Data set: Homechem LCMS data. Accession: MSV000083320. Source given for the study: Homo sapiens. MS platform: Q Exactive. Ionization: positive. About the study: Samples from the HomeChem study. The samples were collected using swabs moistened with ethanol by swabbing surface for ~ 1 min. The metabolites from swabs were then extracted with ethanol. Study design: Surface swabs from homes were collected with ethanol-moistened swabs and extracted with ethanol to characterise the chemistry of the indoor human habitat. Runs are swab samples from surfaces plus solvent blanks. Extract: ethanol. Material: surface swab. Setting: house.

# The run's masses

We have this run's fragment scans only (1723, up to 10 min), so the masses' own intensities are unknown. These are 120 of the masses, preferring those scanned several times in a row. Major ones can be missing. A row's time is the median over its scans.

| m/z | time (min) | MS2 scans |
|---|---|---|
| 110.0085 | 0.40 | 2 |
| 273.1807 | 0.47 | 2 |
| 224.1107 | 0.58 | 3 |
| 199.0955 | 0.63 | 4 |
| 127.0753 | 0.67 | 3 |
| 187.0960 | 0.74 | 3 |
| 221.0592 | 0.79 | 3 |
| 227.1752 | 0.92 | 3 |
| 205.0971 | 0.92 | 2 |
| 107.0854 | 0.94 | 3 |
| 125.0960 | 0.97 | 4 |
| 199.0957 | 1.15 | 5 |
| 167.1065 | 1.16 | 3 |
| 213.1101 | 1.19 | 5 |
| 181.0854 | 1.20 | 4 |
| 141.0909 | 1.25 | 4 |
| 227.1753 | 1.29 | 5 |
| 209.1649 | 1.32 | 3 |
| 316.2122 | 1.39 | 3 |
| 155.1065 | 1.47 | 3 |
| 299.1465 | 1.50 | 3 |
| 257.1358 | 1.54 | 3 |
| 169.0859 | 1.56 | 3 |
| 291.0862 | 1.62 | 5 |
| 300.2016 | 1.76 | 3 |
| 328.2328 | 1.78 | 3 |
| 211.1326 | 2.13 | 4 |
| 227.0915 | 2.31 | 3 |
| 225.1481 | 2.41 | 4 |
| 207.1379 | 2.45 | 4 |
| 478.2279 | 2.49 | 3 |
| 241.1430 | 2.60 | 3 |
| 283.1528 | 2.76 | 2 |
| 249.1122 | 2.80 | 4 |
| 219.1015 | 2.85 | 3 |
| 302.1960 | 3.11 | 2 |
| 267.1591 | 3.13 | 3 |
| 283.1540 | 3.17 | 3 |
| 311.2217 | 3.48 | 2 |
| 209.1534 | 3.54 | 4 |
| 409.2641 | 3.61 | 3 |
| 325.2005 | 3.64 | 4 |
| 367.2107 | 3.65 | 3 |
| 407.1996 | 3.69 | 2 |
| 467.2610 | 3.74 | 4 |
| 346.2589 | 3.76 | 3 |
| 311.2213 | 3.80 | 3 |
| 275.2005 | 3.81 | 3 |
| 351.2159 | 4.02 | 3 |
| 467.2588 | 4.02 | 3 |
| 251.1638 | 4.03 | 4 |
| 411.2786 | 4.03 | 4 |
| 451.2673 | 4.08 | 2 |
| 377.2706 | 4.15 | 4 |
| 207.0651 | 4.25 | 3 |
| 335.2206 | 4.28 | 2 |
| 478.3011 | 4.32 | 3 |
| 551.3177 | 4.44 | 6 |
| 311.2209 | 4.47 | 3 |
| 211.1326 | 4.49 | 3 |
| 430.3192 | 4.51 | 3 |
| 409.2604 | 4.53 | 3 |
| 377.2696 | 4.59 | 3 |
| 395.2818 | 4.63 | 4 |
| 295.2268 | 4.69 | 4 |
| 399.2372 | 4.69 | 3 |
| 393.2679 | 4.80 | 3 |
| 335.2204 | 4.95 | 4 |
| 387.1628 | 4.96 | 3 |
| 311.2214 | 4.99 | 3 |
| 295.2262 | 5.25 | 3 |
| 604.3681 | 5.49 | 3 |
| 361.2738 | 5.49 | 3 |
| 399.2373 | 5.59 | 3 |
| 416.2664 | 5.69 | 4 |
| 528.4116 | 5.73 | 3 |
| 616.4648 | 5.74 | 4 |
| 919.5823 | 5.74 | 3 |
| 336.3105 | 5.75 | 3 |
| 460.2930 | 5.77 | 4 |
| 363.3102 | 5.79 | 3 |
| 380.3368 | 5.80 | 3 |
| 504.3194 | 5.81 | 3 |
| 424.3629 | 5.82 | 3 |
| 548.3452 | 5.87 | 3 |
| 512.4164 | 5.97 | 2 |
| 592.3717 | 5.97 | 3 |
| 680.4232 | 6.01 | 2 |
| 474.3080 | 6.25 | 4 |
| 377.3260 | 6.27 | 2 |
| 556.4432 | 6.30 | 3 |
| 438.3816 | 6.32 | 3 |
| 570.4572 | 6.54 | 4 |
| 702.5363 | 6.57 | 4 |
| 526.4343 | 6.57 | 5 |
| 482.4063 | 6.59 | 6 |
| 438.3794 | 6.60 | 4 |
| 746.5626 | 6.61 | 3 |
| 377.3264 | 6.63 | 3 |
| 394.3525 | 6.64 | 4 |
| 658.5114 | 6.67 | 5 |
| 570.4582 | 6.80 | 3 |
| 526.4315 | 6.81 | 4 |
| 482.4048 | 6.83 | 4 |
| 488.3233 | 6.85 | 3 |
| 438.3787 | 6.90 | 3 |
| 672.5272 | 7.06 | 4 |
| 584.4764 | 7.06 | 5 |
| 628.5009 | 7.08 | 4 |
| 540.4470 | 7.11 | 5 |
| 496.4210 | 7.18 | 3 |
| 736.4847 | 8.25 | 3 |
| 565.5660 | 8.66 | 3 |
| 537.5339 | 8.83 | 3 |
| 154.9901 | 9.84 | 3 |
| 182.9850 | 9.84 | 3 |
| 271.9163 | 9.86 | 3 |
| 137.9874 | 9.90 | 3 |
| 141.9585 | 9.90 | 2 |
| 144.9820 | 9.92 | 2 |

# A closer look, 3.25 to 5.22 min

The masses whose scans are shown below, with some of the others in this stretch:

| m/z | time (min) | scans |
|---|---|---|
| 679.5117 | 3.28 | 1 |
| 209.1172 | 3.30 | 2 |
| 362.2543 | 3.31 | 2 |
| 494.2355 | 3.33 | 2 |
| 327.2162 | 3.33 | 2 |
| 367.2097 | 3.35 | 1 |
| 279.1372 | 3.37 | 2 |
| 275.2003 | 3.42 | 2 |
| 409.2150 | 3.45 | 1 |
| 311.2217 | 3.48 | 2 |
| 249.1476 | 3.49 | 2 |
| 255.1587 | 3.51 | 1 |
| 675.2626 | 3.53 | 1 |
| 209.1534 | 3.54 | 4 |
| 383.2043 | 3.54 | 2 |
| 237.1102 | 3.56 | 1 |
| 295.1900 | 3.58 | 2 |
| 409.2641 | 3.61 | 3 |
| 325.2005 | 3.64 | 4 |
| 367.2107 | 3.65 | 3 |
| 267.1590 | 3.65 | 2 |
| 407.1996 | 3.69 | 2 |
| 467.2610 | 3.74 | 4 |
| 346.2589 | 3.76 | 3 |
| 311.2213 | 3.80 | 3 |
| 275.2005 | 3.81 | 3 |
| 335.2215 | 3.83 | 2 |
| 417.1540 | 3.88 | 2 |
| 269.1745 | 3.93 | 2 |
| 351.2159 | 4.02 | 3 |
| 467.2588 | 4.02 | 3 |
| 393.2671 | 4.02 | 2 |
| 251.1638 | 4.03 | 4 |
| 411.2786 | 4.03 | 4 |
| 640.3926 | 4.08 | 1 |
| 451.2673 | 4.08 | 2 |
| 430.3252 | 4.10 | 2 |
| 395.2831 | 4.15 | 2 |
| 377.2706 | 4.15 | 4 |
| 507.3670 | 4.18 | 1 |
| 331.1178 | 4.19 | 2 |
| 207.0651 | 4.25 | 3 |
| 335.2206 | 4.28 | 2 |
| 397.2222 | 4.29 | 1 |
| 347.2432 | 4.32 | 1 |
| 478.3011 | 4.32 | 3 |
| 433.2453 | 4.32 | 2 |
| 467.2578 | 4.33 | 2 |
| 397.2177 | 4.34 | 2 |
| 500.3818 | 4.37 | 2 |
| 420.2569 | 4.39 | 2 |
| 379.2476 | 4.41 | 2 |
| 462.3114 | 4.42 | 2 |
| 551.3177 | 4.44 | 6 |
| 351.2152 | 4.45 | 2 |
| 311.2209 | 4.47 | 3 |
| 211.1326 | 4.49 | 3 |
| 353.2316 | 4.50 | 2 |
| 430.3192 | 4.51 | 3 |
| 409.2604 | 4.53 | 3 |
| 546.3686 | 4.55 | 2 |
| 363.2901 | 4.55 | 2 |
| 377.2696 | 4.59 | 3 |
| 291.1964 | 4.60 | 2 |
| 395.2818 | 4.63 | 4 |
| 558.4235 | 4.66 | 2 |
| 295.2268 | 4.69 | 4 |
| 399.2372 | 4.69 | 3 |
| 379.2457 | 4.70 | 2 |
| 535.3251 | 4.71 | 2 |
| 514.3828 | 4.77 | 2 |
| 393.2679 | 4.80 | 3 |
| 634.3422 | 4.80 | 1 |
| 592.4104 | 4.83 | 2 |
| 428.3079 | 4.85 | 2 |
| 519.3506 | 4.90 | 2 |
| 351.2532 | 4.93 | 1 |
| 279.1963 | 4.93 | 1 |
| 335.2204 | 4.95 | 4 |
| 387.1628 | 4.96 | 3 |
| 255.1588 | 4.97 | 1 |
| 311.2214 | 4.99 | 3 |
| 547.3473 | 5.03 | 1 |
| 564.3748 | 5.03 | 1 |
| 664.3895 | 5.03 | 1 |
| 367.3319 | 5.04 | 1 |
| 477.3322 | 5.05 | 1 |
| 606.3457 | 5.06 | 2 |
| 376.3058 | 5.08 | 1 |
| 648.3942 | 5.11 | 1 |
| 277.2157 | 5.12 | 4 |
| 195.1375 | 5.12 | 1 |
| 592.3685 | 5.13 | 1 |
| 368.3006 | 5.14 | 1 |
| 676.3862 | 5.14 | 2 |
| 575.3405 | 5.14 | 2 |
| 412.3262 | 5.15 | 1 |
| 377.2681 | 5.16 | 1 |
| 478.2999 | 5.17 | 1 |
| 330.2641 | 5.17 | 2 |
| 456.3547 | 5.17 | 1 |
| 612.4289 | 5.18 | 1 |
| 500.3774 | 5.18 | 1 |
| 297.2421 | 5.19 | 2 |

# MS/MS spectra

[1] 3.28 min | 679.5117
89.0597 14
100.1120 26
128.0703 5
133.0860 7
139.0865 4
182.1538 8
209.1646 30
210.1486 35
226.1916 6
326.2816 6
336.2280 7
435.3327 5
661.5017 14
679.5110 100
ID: Tentatively O=C1CCCCC(=O)NCCCCCCNC(=O)CCCCC(=O)NCCCCCCNC(=O)CCCCC(=O)NCCCCCCN1 or a related isomer (C36H66N6O6, [M+H]+). Likely class: Lactams.
Peaks: m/z 100.1120 C6H14N+ | m/z 128.0703 C6H10NO2+ | m/z 139.0865 C7H11N2O+ | m/z 182.1538 C11H20NO+ | m/z 209.1646 C12H21N2O+ | m/z 210.1486 C12H20NO2+ | m/z 226.1916 C12H24N3O+ | m/z 336.2280 C18H30N3O3+ | m/z 435.3327 C24H43N4O3+ | m/z 661.5017 C36H65N6O5+ | m/z 679.5110 C36H67N6O6+ precursor
Structure candidates for C36H66N6O6 [M+H]+, most likely first: O=C1CCCCC(=O)NCCCCCCNC(=O)CCCCC(=O)NCCCCCCNC(=O)CCCCC(=O)NCCCCCCN1: 0.35 | none of these: 0.65

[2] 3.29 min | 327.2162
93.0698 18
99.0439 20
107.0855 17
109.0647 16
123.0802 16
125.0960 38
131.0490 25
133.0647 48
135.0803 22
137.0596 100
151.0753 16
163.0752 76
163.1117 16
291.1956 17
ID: Likely formula C18H30O5 ([M+H]+, ion C18H31O5+).
Peaks: m/z 93.0698 C7H9+ | m/z 99.0439 C5H7O2+ | m/z 107.0855 C8H11+ | m/z 109.0647 C7H9O+ | m/z 123.0802 C8H11O+ | m/z 125.0960 C8H13O+ | m/z 131.0490 C9H7O+ | m/z 133.0647 C9H9O+ | m/z 135.0803 C9H11O+ | m/z 137.0596 C8H9O2+ | m/z 151.0753 C9H11O2+ | m/z 163.0752 C10H11O2+ | m/z 163.1117 C11H15O+ | m/z 291.1956 C18H27O3+

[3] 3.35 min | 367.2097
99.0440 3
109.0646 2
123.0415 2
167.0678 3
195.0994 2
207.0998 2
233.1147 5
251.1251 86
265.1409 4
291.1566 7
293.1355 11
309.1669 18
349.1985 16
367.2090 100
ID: Likely formula C18H32O6 ([M+Na]+, ion C18H32NaO6+).
Peaks: m/z 167.0678 C7H12NaO3+ | m/z 233.1147 C12H18NaO3+ | m/z 251.1251 C12H20NaO4+ | m/z 265.1409 C13H22NaO4+ | m/z 291.1566 C15H24NaO4+ | m/z 293.1355 C14H22NaO5+ | m/z 309.1669 C15H26NaO5+ | m/z 349.1985 C18H30NaO5+ | m/z 367.2090 C18H32NaO6+ precursor

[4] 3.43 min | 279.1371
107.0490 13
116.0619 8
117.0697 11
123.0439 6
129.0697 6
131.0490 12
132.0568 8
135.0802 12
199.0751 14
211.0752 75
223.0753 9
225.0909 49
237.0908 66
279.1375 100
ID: Likely formula C19H18O2 ([M+H]+, ion C19H19O2+).
Peaks: m/z 107.0490 C7H7O+ | m/z 116.0619 C9H8+• | m/z 117.0697 C9H9+ | m/z 123.0439 C7H7O2+ | m/z 129.0697 C10H9+ | m/z 131.0490 C9H7O+ | m/z 132.0568 C9H8O+• | m/z 135.0802 C9H11O+ | m/z 199.0751 C13H11O2+ | m/z 211.0752 C14H11O2+ | m/z 223.0753 C15H11O2+ | m/z 225.0909 C15H13O2+ | m/z 237.0908 C16H13O2+ | m/z 279.1375 C19H19O2+ precursor

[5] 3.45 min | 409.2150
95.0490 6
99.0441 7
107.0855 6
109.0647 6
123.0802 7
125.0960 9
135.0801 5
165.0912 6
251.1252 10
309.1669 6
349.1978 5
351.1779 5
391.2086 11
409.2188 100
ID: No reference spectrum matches. No formula scored well. Low-mass fragments fit 165.0912 C10H13O2+, 135.0801 C9H11O+, 125.0960 C8H13O+, 123.0802 C8H11O+, 109.0647 C7H9O+, 107.0855 C8H11+, 99.0441 C5H7O2+, 95.0490 C6H7O+.

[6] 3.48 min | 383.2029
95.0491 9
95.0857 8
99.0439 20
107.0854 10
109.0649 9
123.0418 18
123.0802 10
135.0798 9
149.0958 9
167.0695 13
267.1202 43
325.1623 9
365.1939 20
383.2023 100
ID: Likely formula C18H32O7 ([M+Na]+, ion C18H32NaO7+).
Peaks: m/z 95.0491 C6H7O+ | m/z 95.0857 C7H11+ | m/z 99.0439 C5H7O2+ | m/z 107.0854 C8H11+ | m/z 109.0649 C7H9O+ | m/z 123.0418 C5H8NaO2+ | m/z 123.0802 C8H11O+ | m/z 135.0798 C9H11O+ | m/z 149.0958 C10H13O+ | m/z 167.0695 C9H11O3+ | m/z 267.1202 C12H20NaO5+ | m/z 325.1623 C15H26NaO6+ | m/z 365.1939 C18H30NaO6+ | m/z 383.2023 C18H32NaO7+ precursor

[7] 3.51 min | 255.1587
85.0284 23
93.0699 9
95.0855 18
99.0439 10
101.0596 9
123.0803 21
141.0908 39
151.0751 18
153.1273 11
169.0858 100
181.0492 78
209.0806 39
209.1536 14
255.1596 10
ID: Likely formula C14H22O4 ([M+H]+, ion C14H23O4+).
Peaks: m/z 85.0284 C4H5O2+ | m/z 93.0699 C7H9+ | m/z 95.0855 C7H11+ | m/z 99.0439 C5H7O2+ | m/z 101.0596 C5H9O2+ | m/z 123.0803 C8H11O+ | m/z 141.0908 C8H13O2+ | m/z 151.0751 C9H11O2+ | m/z 153.1273 C10H17O+ | m/z 169.0858 C9H13O3+ | m/z 209.1536 C13H21O2+ | m/z 255.1596 C14H23O4+ precursor

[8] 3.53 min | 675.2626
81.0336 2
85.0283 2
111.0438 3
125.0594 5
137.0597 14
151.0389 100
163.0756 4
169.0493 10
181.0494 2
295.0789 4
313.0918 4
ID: Tentatively COc1cc(CC(CO)C(CO)Cc2ccc(OC3OC(COC(=O)c4ccc(O)c(OC)c4)C(O)C(O)C3O)c(OC)c2)ccc1O or a related isomer (C34H42O14, [M+H]+).
Peaks: m/z 125.0594 C7H9O2+ | m/z 137.0597 C8H9O2+ | m/z 151.0389 C8H7O3+ | m/z 163.0756 C10H11O2+ | m/z 169.0493 C8H9O4+ | m/z 313.0918 C14H17O8+
Structure candidates for C34H42O14 [M+H]+, most likely first: COc1cc(CC(CO)C(CO)Cc2ccc(OC3OC(COC(=O)c4ccc(O)c(OC)c4)C(O)C(O)C3O)c(OC)c2)ccc1O: 0.41 | none of these: 0.59

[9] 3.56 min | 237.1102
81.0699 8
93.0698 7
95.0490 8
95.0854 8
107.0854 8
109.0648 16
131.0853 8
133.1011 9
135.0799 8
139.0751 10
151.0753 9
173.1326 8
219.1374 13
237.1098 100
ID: Ion formula probably C11H18NaO4+. Another ion of the same compound would help confirm this.
Peaks: m/z 81.0699 C6H9+ | m/z 93.0698 C7H9+ | m/z 95.0490 C6H7O+ | m/z 95.0854 C7H11+ | m/z 107.0854 C8H11+ | m/z 109.0648 C7H9O+ | m/z 131.0853 C10H11+ | m/z 133.1011 C10H13+ | m/z 135.0799 C9H11O+ | m/z 139.0751 C8H11O2+ | m/z 151.0753 C9H11O2+ | m/z 237.1098 C11H18NaO4+ precursor

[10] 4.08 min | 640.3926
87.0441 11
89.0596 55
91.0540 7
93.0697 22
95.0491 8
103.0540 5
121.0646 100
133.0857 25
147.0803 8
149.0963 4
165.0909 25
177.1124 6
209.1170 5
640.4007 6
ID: [M+NH4]+ of C30H54O13, probably OCCOCCOCCOCCOCCOCCOCCOCCOCCOCCOCCOCCOc1ccccc1.
Peaks: m/z 87.0441 C4H7O2+ | m/z 89.0596 C4H9O2+ | m/z 91.0540 C7H7+ | m/z 93.0697 C7H9+ | m/z 95.0491 C6H7O+ | m/z 103.0540 C8H7+ | m/z 121.0646 C8H9O+ | m/z 133.0857 C6H13O3+ | m/z 147.0803 C10H11O+ | m/z 165.0909 C10H13O2+ | m/z 177.1124 C8H17O4+ | m/z 209.1170 C12H17O3+
Structure candidates for C30H54O13 [M+NH4]+, most likely first: OCCOCCOCCOCCOCCOCCOCCOCCOCCOCCOCCOCCOc1ccccc1: 0.75 | none of these: 0.25

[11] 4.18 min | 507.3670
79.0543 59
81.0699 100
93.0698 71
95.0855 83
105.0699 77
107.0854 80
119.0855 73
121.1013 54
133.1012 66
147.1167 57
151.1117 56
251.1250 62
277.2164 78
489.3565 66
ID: Ion formula C30H51O6+; adduct and structure open.
Peaks: m/z 79.0543 C6H7+ | m/z 81.0699 C6H9+ | m/z 93.0698 C7H9+ | m/z 95.0855 C7H11+ | m/z 105.0699 C8H9+ | m/z 107.0854 C8H11+ | m/z 119.0855 C9H11+ | m/z 121.1013 C9H13+ | m/z 133.1012 C10H13+ | m/z 147.1167 C11H15+ | m/z 151.1117 C10H15O+ | m/z 277.2164 C18H29O2+ | m/z 489.3565 C30H49O5+

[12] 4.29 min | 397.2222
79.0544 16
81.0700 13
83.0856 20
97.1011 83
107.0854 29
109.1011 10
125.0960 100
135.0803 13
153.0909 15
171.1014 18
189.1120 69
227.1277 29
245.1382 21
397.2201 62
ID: Ion formula probably C21H33O7+. Another ion of the same compound would help confirm this.
Peaks: m/z 79.0544 C6H7+ | m/z 81.0700 C6H9+ | m/z 83.0856 C6H11+ | m/z 97.1011 C7H13+ | m/z 107.0854 C8H11+ | m/z 109.1011 C8H13+ | m/z 125.0960 C8H13O+ | m/z 135.0803 C9H11O+ | m/z 153.0909 C9H13O2+ | m/z 171.1014 C9H15O3+ | m/z 189.1120 C9H17O4+ | m/z 227.1277 C12H19O4+ | m/z 245.1382 C12H21O5+ | m/z 397.2201 C21H33O7+ precursor

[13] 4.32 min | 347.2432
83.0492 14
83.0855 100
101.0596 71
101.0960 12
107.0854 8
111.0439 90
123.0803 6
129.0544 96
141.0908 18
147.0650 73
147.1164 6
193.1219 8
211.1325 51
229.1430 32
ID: Likely formula C18H34O6 ([M+H]+, ion C18H35O6+). Likely class: Fatty Acyls.
Peaks: m/z 83.0492 C5H7O+ | m/z 83.0855 C6H11+ | m/z 101.0596 C5H9O2+ | m/z 101.0960 C6H13O+ | m/z 107.0854 C8H11+ | m/z 111.0439 C6H7O2+ | m/z 123.0803 C8H11O+ | m/z 129.0544 C6H9O3+ | m/z 141.0908 C8H13O2+ | m/z 147.0650 C6H11O4+ | m/z 147.1164 C11H15+ | m/z 229.1430 C12H21O4+
Structure candidates for C18H34O6 [M+H]+, most likely first: bis(6-hydroxyhexyl) hexanedioate, O=C(CCCCC(=O)OCCCCCCO)OCCCCCCO: 0.21 | none of these: 0.79

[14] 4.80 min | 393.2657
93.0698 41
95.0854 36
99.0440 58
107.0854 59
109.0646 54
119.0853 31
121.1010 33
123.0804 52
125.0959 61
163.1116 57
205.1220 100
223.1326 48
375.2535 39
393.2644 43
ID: Ion formula probably C23H37O5+.
Peaks: m/z 93.0698 C7H9+ | m/z 95.0854 C7H11+ | m/z 99.0440 C5H7O2+ | m/z 107.0854 C8H11+ | m/z 109.0646 C7H9O+ | m/z 119.0853 C9H11+ | m/z 121.1010 C9H13+ | m/z 123.0804 C8H11O+ | m/z 125.0959 C8H13O+ | m/z 163.1116 C11H15O+ | m/z 205.1220 C13H17O2+ | m/z 223.1326 C13H19O3+ | m/z 375.2535 C23H35O4+ | m/z 393.2644 C23H37O5+ precursor

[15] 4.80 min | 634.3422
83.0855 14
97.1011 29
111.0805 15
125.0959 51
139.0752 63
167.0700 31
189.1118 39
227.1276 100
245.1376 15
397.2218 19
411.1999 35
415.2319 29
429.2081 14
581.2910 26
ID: Ion formula probably C30H52NO13+.
Peaks: m/z 83.0855 C6H11+ | m/z 97.1011 C7H13+ | m/z 111.0805 C7H11O+ | m/z 125.0959 C8H13O+ | m/z 139.0752 C8H11O2+ | m/z 167.0700 C9H11O3+ | m/z 189.1118 C9H17O4+ | m/z 227.1276 C12H19O4+ | m/z 245.1376 C12H21O5+ | m/z 397.2218 C21H33O7+ | m/z 411.1999 C21H31O8+ | m/z 415.2319 C21H35O8+

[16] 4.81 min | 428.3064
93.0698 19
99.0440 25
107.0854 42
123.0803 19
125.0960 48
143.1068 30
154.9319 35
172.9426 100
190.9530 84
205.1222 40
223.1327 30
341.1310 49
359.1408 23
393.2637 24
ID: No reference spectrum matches. No formula scored well. Low-mass fragments fit 143.1068 C8H15O2+, 125.0960 C8H13O+, 123.0803 C8H11O+, 107.0854 C8H11+, 99.0440 C5H7O2+, 93.0698 C7H9+.

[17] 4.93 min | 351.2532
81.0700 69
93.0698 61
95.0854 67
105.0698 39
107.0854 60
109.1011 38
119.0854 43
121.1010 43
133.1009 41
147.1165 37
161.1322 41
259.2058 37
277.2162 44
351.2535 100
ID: Level 3: related to FA 18:3;O, with +C3H4O (+56.0262 Da). Ion C21H35O4+, neutral C21H34O4. The link is tentative.
Peaks: m/z 81.0700 C6H9+ | m/z 93.0698 C7H9+ | m/z 95.0854 C7H11+ | m/z 105.0698 C8H9+ | m/z 107.0854 C8H11+ | m/z 109.1011 C8H13+ | m/z 119.0854 C9H11+ | m/z 121.1010 C9H13+ | m/z 133.1009 C10H13+ | m/z 147.1165 C11H15+ | m/z 161.1322 C12H17+ | m/z 277.2162 C18H29O2+ | m/z 351.2535 C21H35O4+ precursor

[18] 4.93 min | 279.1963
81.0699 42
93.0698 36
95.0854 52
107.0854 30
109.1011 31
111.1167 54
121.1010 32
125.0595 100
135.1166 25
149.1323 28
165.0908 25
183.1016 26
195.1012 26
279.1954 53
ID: Ion formula probably C17H27O3+.
Peaks: m/z 81.0699 C6H9+ | m/z 93.0698 C7H9+ | m/z 95.0854 C7H11+ | m/z 107.0854 C8H11+ | m/z 109.1011 C8H13+ | m/z 111.1167 C8H15+ | m/z 121.1010 C9H13+ | m/z 125.0595 C7H9O2+ | m/z 135.1166 C10H15+ | m/z 149.1323 C11H17+ | m/z 165.0908 C10H13O2+ | m/z 183.1016 C10H15O3+ | m/z 195.1012 C11H15O3+ | m/z 279.1954 C17H27O3+ precursor

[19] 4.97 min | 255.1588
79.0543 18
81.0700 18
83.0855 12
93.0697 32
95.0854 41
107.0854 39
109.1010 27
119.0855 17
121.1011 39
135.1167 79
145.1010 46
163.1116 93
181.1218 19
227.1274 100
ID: Likely formula C14H22O4 ([M+H]+, ion C14H23O4+).
Peaks: m/z 79.0543 C6H7+ | m/z 81.0700 C6H9+ | m/z 83.0855 C6H11+ | m/z 93.0697 C7H9+ | m/z 95.0854 C7H11+ | m/z 107.0854 C8H11+ | m/z 109.1010 C8H13+ | m/z 119.0855 C9H11+ | m/z 121.1011 C9H13+ | m/z 135.1167 C10H15+ | m/z 145.1010 C11H13+ | m/z 163.1116 C11H15O+ | m/z 181.1218 C11H17O2+ | m/z 227.1274 C12H19O4+

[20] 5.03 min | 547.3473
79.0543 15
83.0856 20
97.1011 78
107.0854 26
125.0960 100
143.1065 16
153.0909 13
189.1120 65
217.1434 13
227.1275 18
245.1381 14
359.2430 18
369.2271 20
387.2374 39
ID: Likely formula C28H50O10 ([M+H]+, ion C28H51O10+).
Peaks: m/z 79.0543 C6H7+ | m/z 83.0856 C6H11+ | m/z 97.1011 C7H13+ | m/z 107.0854 C8H11+ | m/z 125.0960 C8H13O+ | m/z 143.1065 C8H15O2+ | m/z 153.0909 C9H13O2+ | m/z 189.1120 C9H17O4+ | m/z 217.1434 C11H21O4+ | m/z 227.1275 C12H19O4+ | m/z 245.1381 C12H21O5+ | m/z 359.2430 C19H35O6+ | m/z 369.2271 C20H33O6+ | m/z 387.2374 C20H35O7+

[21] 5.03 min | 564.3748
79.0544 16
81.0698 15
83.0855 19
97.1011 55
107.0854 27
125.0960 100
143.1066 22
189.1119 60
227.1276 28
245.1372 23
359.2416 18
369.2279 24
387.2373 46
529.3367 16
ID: Elutes with scan 20, and the two masses fit one molecule, C28H50O10, as [M+H]+ there and [M+NH4]+ here. The ion is then C28H54NO10+.
Peaks: m/z 79.0544 C6H7+ | m/z 81.0698 C6H9+ | m/z 83.0855 C6H11+ | m/z 97.1011 C7H13+ | m/z 107.0854 C8H11+ | m/z 125.0960 C8H13O+ | m/z 143.1066 C8H15O2+ | m/z 189.1119 C9H17O4+ | m/z 227.1276 C12H19O4+ | m/z 245.1372 C12H21O5+ | m/z 359.2416 C19H35O6+ | m/z 387.2373 C20H35O7+ | m/z 529.3367 C28H49O9+

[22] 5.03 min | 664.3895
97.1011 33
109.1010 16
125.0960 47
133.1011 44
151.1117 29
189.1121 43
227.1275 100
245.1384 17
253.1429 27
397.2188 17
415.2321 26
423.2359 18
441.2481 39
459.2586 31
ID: Likely formula C32H54O13 ([M+NH4]+, ion C32H58NO13+).
Peaks: m/z 97.1011 C7H13+ | m/z 109.1010 C8H13+ | m/z 125.0960 C8H13O+ | m/z 133.1011 C10H13+ | m/z 151.1117 C10H15O+ | m/z 189.1121 C9H17O4+ | m/z 227.1275 C12H19O4+ | m/z 245.1384 C12H21O5+ | m/z 253.1429 C14H21O4+ | m/z 415.2321 C21H35O8+ | m/z 441.2481 C23H37O8+ | m/z 459.2586 C23H39O9+

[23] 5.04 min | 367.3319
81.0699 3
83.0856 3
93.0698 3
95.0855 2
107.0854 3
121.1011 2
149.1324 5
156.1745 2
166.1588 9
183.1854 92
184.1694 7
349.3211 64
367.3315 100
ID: Ion formula C22H43N2O2+; adduct and structure open.
Peaks: m/z 149.1324 C11H17+ | m/z 166.1588 C11H20N+ | m/z 183.1854 C11H23N2+ | m/z 184.1694 C11H22NO+ | m/z 349.3211 C22H41N2O+ | m/z 367.3315 C22H43N2O2+ precursor

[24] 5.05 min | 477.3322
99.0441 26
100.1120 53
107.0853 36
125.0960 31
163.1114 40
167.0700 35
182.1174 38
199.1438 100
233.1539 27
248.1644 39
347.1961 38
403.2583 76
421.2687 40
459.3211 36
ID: Ion formula C27H45N2O5+; adduct and structure open.
Peaks: m/z 99.0441 C5H7O2+ | m/z 100.1120 C6H14N+ | m/z 107.0853 C8H11+ | m/z 125.0960 C8H13O+ | m/z 163.1114 C11H15O+ | m/z 167.0700 C9H11O3+ | m/z 182.1174 C10H16NO2+ | m/z 199.1438 C10H19N2O2+ | m/z 233.1539 C15H21O2+ | m/z 248.1644 C15H22NO2+ | m/z 347.1961 C19H27N2O4+ | m/z 403.2583 C23H35N2O4+ | m/z 421.2687 C23H37N2O5+ | m/z 459.3211 C27H43N2O4+

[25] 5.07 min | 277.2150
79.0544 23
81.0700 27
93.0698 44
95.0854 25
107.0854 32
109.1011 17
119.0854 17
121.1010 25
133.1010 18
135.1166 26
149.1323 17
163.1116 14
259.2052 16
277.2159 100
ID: Ion formula C18H29O2+; adduct and structure open.
Peaks: m/z 79.0544 C6H7+ | m/z 81.0700 C6H9+ | m/z 93.0698 C7H9+ | m/z 95.0854 C7H11+ | m/z 107.0854 C8H11+ | m/z 109.1011 C8H13+ | m/z 119.0854 C9H11+ | m/z 121.1010 C9H13+ | m/z 133.1010 C10H13+ | m/z 135.1166 C10H15+ | m/z 149.1323 C11H17+ | m/z 163.1116 C11H15O+ | m/z 259.2052 C18H27O+ | m/z 277.2159 C18H29O2+ precursor

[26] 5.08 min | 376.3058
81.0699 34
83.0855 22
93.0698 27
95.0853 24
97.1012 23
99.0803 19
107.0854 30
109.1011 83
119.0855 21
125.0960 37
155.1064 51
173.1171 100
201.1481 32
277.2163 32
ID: Likely formula C20H38O5 ([M+NH4]+, ion C20H42NO5+).
Peaks: m/z 81.0699 C6H9+ | m/z 83.0855 C6H11+ | m/z 93.0698 C7H9+ | m/z 95.0853 C7H11+ | m/z 97.1012 C7H13+ | m/z 99.0803 C6H11O+ | m/z 107.0854 C8H11+ | m/z 109.1011 C8H13+ | m/z 119.0855 C9H11+ | m/z 125.0960 C8H13O+ | m/z 155.1064 C9H15O2+ | m/z 173.1171 C9H17O3+ | m/z 201.1481 C11H21O3+ | m/z 277.2163 C18H29O2+

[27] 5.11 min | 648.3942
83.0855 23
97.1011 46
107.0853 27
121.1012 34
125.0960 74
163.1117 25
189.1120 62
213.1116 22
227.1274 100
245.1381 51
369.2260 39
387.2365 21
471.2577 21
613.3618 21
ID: Likely formula C32H54O12 ([M+NH4]+, ion C32H58NO12+).
Peaks: m/z 83.0855 C6H11+ | m/z 97.1011 C7H13+ | m/z 107.0853 C8H11+ | m/z 121.1012 C9H13+ | m/z 125.0960 C8H13O+ | m/z 163.1117 C11H15O+ | m/z 189.1120 C9H17O4+ | m/z 213.1116 C11H17O4+ | m/z 227.1274 C12H19O4+ | m/z 245.1381 C12H21O5+ | m/z 369.2260 C20H33O6+ | m/z 387.2365 C20H35O7+ | m/z 471.2577 C24H39O9+

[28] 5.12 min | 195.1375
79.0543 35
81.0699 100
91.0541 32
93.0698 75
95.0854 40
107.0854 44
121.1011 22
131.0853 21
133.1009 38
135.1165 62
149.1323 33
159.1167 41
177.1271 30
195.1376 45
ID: Ion formula C12H19O2+; adduct and structure open. May be an in-source fragment.
Peaks: m/z 79.0543 C6H7+ | m/z 81.0699 C6H9+ | m/z 91.0541 C7H7+ | m/z 93.0698 C7H9+ | m/z 95.0854 C7H11+ | m/z 107.0854 C8H11+ | m/z 121.1011 C9H13+ | m/z 131.0853 C10H11+ | m/z 133.1009 C10H13+ | m/z 135.1165 C10H15+ | m/z 149.1323 C11H17+ | m/z 159.1167 C12H15+ | m/z 177.1271 C12H17O+ | m/z 195.1376 C12H19O2+ precursor

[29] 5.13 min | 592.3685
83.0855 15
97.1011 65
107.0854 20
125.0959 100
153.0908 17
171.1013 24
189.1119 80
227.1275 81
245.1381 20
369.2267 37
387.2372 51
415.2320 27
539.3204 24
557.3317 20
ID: Likely formula C29H50O11 ([M+NH4]+, ion C29H54NO11+).
Peaks: m/z 83.0855 C6H11+ | m/z 97.1011 C7H13+ | m/z 107.0854 C8H11+ | m/z 125.0959 C8H13O+ | m/z 153.0908 C9H13O2+ | m/z 171.1013 C9H15O3+ | m/z 189.1119 C9H17O4+ | m/z 227.1275 C12H19O4+ | m/z 245.1381 C12H21O5+ | m/z 369.2267 C20H33O6+ | m/z 387.2372 C20H35O7+ | m/z 415.2320 C21H35O8+ | m/z 539.3204 C29H47O9+ | m/z 557.3317 C29H49O10+

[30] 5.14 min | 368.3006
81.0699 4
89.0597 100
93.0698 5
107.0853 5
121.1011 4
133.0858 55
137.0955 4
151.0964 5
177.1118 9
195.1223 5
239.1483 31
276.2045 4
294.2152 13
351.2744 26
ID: Likely formula C18H38O6 ([M+NH4]+, ion C18H42NO6+). Likely class: Organooxygen compounds.
Peaks: m/z 81.0699 C6H9+ | m/z 89.0597 C4H9O2+ | m/z 93.0698 C7H9+ | m/z 107.0853 C8H11+ | m/z 133.0858 C6H13O3+ | m/z 151.0964 C6H15O4+ | m/z 177.1118 C8H17O4+ | m/z 195.1223 C8H19O5+ | m/z 239.1483 C10H23O6+ | m/z 351.2744 C18H39O6+
Structure candidates for C18H38O6 [M+NH4]+, most likely first: 3,6,9,12,15-Pentaoxatricosan-1-ol, CCCCCCCCOCCOCCOCCOCCOCCO: 0.36 | none of these: 0.64

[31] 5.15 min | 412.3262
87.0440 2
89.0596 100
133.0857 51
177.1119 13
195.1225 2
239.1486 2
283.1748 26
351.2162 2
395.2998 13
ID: Likely formula C20H42O7 ([M+NH4]+, ion C20H46NO7+). Likely class: Organooxygen compounds.
Peaks: m/z 89.0596 C4H9O2+ | m/z 133.0857 C6H13O3+ | m/z 177.1119 C8H17O4+ | m/z 283.1748 C12H27O7+ | m/z 395.2998 C20H43O7+
Structure candidates for C20H42O7 [M+NH4]+, most likely first: CCCCCCCCOCCOCCOCCOCCOCCOCCO: 0.38 | CCCCC(CC)COCCOCCOCCOCCOCCOCCO: 0.04 | none of these: 0.58

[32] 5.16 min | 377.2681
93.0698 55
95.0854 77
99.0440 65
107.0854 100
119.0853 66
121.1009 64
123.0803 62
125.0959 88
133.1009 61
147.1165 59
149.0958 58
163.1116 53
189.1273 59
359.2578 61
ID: Ion formula probably C23H37O4+.
Peaks: m/z 93.0698 C7H9+ | m/z 95.0854 C7H11+ | m/z 99.0440 C5H7O2+ | m/z 107.0854 C8H11+ | m/z 119.0853 C9H11+ | m/z 121.1009 C9H13+ | m/z 123.0803 C8H11O+ | m/z 125.0959 C8H13O+ | m/z 133.1009 C10H13+ | m/z 147.1165 C11H15+ | m/z 149.0958 C10H13O+ | m/z 163.1116 C11H15O+ | m/z 189.1273 C13H17O+ | m/z 359.2578 C23H35O3+

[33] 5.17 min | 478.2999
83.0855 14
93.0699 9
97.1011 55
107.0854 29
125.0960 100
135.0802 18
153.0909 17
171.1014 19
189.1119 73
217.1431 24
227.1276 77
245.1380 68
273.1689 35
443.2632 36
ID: Likely formula C23H40O9 ([M+NH4]+, ion C23H44NO9+). Likely class: Glycerolipids.
Peaks: m/z 83.0855 C6H11+ | m/z 93.0699 C7H9+ | m/z 97.1011 C7H13+ | m/z 107.0854 C8H11+ | m/z 125.0960 C8H13O+ | m/z 135.0802 C9H11O+ | m/z 153.0909 C9H13O2+ | m/z 171.1014 C9H15O3+ | m/z 189.1119 C9H17O4+ | m/z 217.1431 C11H21O4+ | m/z 227.1276 C12H19O4+ | m/z 245.1380 C12H21O5+ | m/z 273.1689 C14H25O5+ | m/z 443.2632 C23H39O8+
Structure candidates for C23H40O9 [M+NH4]+, most likely first: CCOC(=O)CCCCCCCC(=O)OCC(O)COC(=O)CCCCCCCC(=O)O (in silico): 0.08 | CCOC(=O)CCCCCCCC(=O)OCC(CO)OC(=O)CCCCCCCC(=O)O (in silico): 0.06 | CCOC(=O)CCCCCCCC(=O)OC(CO)COC(=O)CCCCCCCC(=O)O (in silico): 0.03 | none of these: 0.83

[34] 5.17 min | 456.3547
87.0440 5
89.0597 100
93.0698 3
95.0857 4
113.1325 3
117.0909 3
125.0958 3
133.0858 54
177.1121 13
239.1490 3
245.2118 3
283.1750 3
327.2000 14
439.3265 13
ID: Likely formula C22H46O8 ([M+NH4]+, ion C22H50NO8+). Likely class: Organooxygen compounds.
Peaks: m/z 87.0440 C4H7O2+ | m/z 89.0597 C4H9O2+ | m/z 133.0858 C6H13O3+ | m/z 177.1121 C8H17O4+ | m/z 327.2000 C14H31O8+ | m/z 439.3265 C22H47O8+
Structure candidates for C22H46O8 [M+NH4]+, most likely first: CCCCCCCCOCCOCCOCCOCCOCCOCCOCCO: 0.50 | CCCCC(CC)COCCOCCOCCOCCOCCOCCOCCO: 0.07 | none of these: 0.43

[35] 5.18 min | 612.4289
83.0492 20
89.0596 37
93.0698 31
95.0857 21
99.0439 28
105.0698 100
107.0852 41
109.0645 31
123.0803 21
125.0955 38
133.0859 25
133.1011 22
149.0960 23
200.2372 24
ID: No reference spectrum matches. No formula scored well. Low-mass fragments fit 149.0960 C10H13O+, 133.1011 C10H13+, 133.0859 C6H13O3+, 123.0803 C8H11O+, 109.0645 C7H9O+, 107.0852 C8H11+, 105.0698 C8H9+, 99.0439 C5H7O2+, 95.0857 C7H11+, 93.0698 C7H9+, 89.0596 C4H9O2+, 83.0492 C5H7O+.

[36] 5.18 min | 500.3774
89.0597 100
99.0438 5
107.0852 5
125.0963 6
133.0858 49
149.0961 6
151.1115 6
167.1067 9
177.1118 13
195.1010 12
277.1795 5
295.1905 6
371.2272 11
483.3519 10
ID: Likely formula C24H50O9 ([M+NH4]+, ion C24H54NO9+). Likely class: Organooxygen compounds.
Peaks: m/z 89.0597 C4H9O2+ | m/z 99.0438 C5H7O2+ | m/z 107.0852 C8H11+ | m/z 125.0963 C8H13O+ | m/z 133.0858 C6H13O3+ | m/z 149.0961 C10H13O+ | m/z 151.1115 C10H15O+ | m/z 167.1067 C10H15O2+ | m/z 177.1118 C8H17O4+ | m/z 195.1010 C11H15O3+ | m/z 371.2272 C16H35O9+ | m/z 483.3519 C24H51O9+
Structure candidates for C24H50O9 [M+NH4]+, most likely first: CCCCCCCCOCCOCCOCCOCCOCCOCCOCCOCCO: 0.37 | none of these: 0.63

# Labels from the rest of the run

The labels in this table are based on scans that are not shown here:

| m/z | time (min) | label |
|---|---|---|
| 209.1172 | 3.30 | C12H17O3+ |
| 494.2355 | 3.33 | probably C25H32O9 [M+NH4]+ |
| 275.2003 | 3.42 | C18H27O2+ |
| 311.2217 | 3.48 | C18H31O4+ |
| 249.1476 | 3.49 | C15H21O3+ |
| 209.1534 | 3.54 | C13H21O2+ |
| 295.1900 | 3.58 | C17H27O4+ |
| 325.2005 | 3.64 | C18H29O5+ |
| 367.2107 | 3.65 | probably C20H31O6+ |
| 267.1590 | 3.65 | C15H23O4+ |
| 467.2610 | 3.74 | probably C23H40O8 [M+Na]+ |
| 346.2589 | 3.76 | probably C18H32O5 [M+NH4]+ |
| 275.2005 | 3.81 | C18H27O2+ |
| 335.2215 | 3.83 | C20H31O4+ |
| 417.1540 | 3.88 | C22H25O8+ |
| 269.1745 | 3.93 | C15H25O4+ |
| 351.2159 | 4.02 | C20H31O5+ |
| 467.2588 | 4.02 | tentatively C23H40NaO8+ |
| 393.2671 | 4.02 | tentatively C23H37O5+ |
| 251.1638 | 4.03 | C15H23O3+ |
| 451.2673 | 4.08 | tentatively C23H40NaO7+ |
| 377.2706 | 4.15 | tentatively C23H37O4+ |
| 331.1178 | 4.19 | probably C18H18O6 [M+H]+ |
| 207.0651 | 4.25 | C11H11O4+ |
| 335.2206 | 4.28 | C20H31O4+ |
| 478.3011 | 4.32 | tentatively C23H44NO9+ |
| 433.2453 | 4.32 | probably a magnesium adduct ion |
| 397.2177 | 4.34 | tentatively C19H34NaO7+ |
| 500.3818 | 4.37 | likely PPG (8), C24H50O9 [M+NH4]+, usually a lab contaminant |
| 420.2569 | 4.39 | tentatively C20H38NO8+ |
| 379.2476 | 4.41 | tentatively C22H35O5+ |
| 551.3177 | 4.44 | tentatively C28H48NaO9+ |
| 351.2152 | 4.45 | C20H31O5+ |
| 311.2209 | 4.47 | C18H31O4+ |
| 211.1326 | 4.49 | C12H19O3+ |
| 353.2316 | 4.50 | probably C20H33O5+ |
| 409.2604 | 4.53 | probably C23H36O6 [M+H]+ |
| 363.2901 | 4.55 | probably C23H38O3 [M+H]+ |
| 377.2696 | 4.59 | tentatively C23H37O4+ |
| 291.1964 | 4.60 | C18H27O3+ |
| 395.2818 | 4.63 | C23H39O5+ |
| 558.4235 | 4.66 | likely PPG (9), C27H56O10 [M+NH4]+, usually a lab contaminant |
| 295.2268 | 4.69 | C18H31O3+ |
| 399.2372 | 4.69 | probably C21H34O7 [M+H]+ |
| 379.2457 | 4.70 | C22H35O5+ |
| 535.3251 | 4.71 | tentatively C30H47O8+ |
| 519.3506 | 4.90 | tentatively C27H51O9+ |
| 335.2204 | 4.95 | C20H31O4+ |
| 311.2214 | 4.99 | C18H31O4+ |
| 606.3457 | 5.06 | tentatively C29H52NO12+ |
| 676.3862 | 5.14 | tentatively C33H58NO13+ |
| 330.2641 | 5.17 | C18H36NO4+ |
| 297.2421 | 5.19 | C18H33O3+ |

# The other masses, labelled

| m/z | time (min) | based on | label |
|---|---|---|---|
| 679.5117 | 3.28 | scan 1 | tentatively O=C1CCCCC(=O)NCCCCCCNC(=O)CCCCC(=O)NCCCCCCNC(=O)CCCCC(=O)NCCCCCCN1 or an isomer, C36H66N6O6 [M+H]+, usually a lab contaminant |
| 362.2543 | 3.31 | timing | probably [M+NH4]+ of the molecule that gives 367.2097 (C18H32O6) |
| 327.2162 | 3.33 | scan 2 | probably C18H30O5 [M+H]+ |
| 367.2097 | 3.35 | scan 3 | probably C18H32O6 [M+Na]+ |
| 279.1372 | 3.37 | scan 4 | probably C19H18O2 [M+H]+ |
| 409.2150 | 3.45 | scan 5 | unlabelled |
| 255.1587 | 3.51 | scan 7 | probably C14H22O4 [M+H]+ |
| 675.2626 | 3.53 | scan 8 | tentatively COc1cc(CC(CO)C(CO)Cc2ccc(OC3OC(COC(=O)c4ccc(O)c(OC)c4)C(O)C(O)C3O)c(OC)c2)ccc1O or an isomer, C34H42O14 [M+H]+ |
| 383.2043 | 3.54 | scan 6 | probably C18H32O7 [M+Na]+ |
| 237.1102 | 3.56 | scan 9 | tentatively C11H18NaO4+ |
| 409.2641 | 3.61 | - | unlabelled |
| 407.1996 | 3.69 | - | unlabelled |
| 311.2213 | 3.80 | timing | probably [M+H-H2O]+ of the molecule that gives 346.2589 (C18H32O5) |
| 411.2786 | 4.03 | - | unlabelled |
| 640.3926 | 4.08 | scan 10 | likely OCCOCCOCCOCCOCCOCCOCCOCCOCCOCCOCCOCCOc1ccccc1, C30H54O13 [M+NH4]+, usually a lab contaminant |
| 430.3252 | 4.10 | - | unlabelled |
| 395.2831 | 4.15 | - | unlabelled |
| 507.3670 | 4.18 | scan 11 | C30H51O6+ |
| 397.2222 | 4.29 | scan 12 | tentatively C21H33O7+ |
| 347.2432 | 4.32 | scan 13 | probably C18H34O6 [M+H]+ |
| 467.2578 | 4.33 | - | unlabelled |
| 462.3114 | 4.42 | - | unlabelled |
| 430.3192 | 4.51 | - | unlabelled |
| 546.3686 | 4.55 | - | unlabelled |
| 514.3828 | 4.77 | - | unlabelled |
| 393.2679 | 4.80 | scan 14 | tentatively C23H37O5+ |
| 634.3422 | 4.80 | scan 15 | tentatively C30H52NO13+ |
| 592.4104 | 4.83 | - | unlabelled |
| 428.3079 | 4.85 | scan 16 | unlabelled |
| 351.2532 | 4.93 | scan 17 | C21H35O4+ |
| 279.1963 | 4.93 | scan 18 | tentatively C17H27O3+ |
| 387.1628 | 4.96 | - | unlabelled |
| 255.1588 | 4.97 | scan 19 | probably C14H22O4 [M+H]+ |
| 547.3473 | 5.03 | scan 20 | probably C28H50O10 [M+H]+ |
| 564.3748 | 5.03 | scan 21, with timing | probably [M+NH4]+ of the molecule that gives 547.3473 (C28H50O10) |
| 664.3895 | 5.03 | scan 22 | probably C32H54O13 [M+NH4]+ |
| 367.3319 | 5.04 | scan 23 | C22H43N2O2+ |
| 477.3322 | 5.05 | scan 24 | C27H45N2O5+ |
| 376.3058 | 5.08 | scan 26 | probably C20H38O5 [M+NH4]+ |
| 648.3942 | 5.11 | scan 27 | probably C32H54O12 [M+NH4]+ |
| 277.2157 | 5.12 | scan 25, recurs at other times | C18H29O2+ (perhaps background, or a peak's tail) |
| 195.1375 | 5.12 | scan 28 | C12H19O2+ |
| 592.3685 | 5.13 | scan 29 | probably C29H50O11 [M+NH4]+ |
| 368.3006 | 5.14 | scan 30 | probably C18H38O6 [M+NH4]+ |
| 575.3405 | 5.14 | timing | probably [M+H]+ of the molecule that gives 592.3685 (C29H50O11) |
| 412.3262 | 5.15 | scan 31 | probably C20H42O7 [M+NH4]+ |
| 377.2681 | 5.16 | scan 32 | tentatively C23H37O4+ |
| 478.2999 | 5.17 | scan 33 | probably C23H40O9 [M+NH4]+ |
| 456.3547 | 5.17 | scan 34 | probably C22H46O8 [M+NH4]+ |
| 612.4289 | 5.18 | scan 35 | unlabelled |
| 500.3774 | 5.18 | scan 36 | probably C24H50O9 [M+NH4]+ |

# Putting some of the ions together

- At 3.35 min, 2 masses probably come from one molecule, C18H32O6: 367.2097 [M+Na]+ and 362.2543 [M+NH4]+.
- At 3.76 min, 2 masses probably come from one molecule, C18H32O5: 346.2589 [M+NH4]+ and 311.2213 [M+H-H2O]+.
- At 5.03 min, 2 masses probably come from one molecule, C28H50O10: 547.3473 [M+H]+ and 564.3748 [M+NH4]+.
- At 5.13 min, 2 masses probably come from one molecule, C29H50O11: 592.3685 [M+NH4]+ and 575.3405 [M+H]+.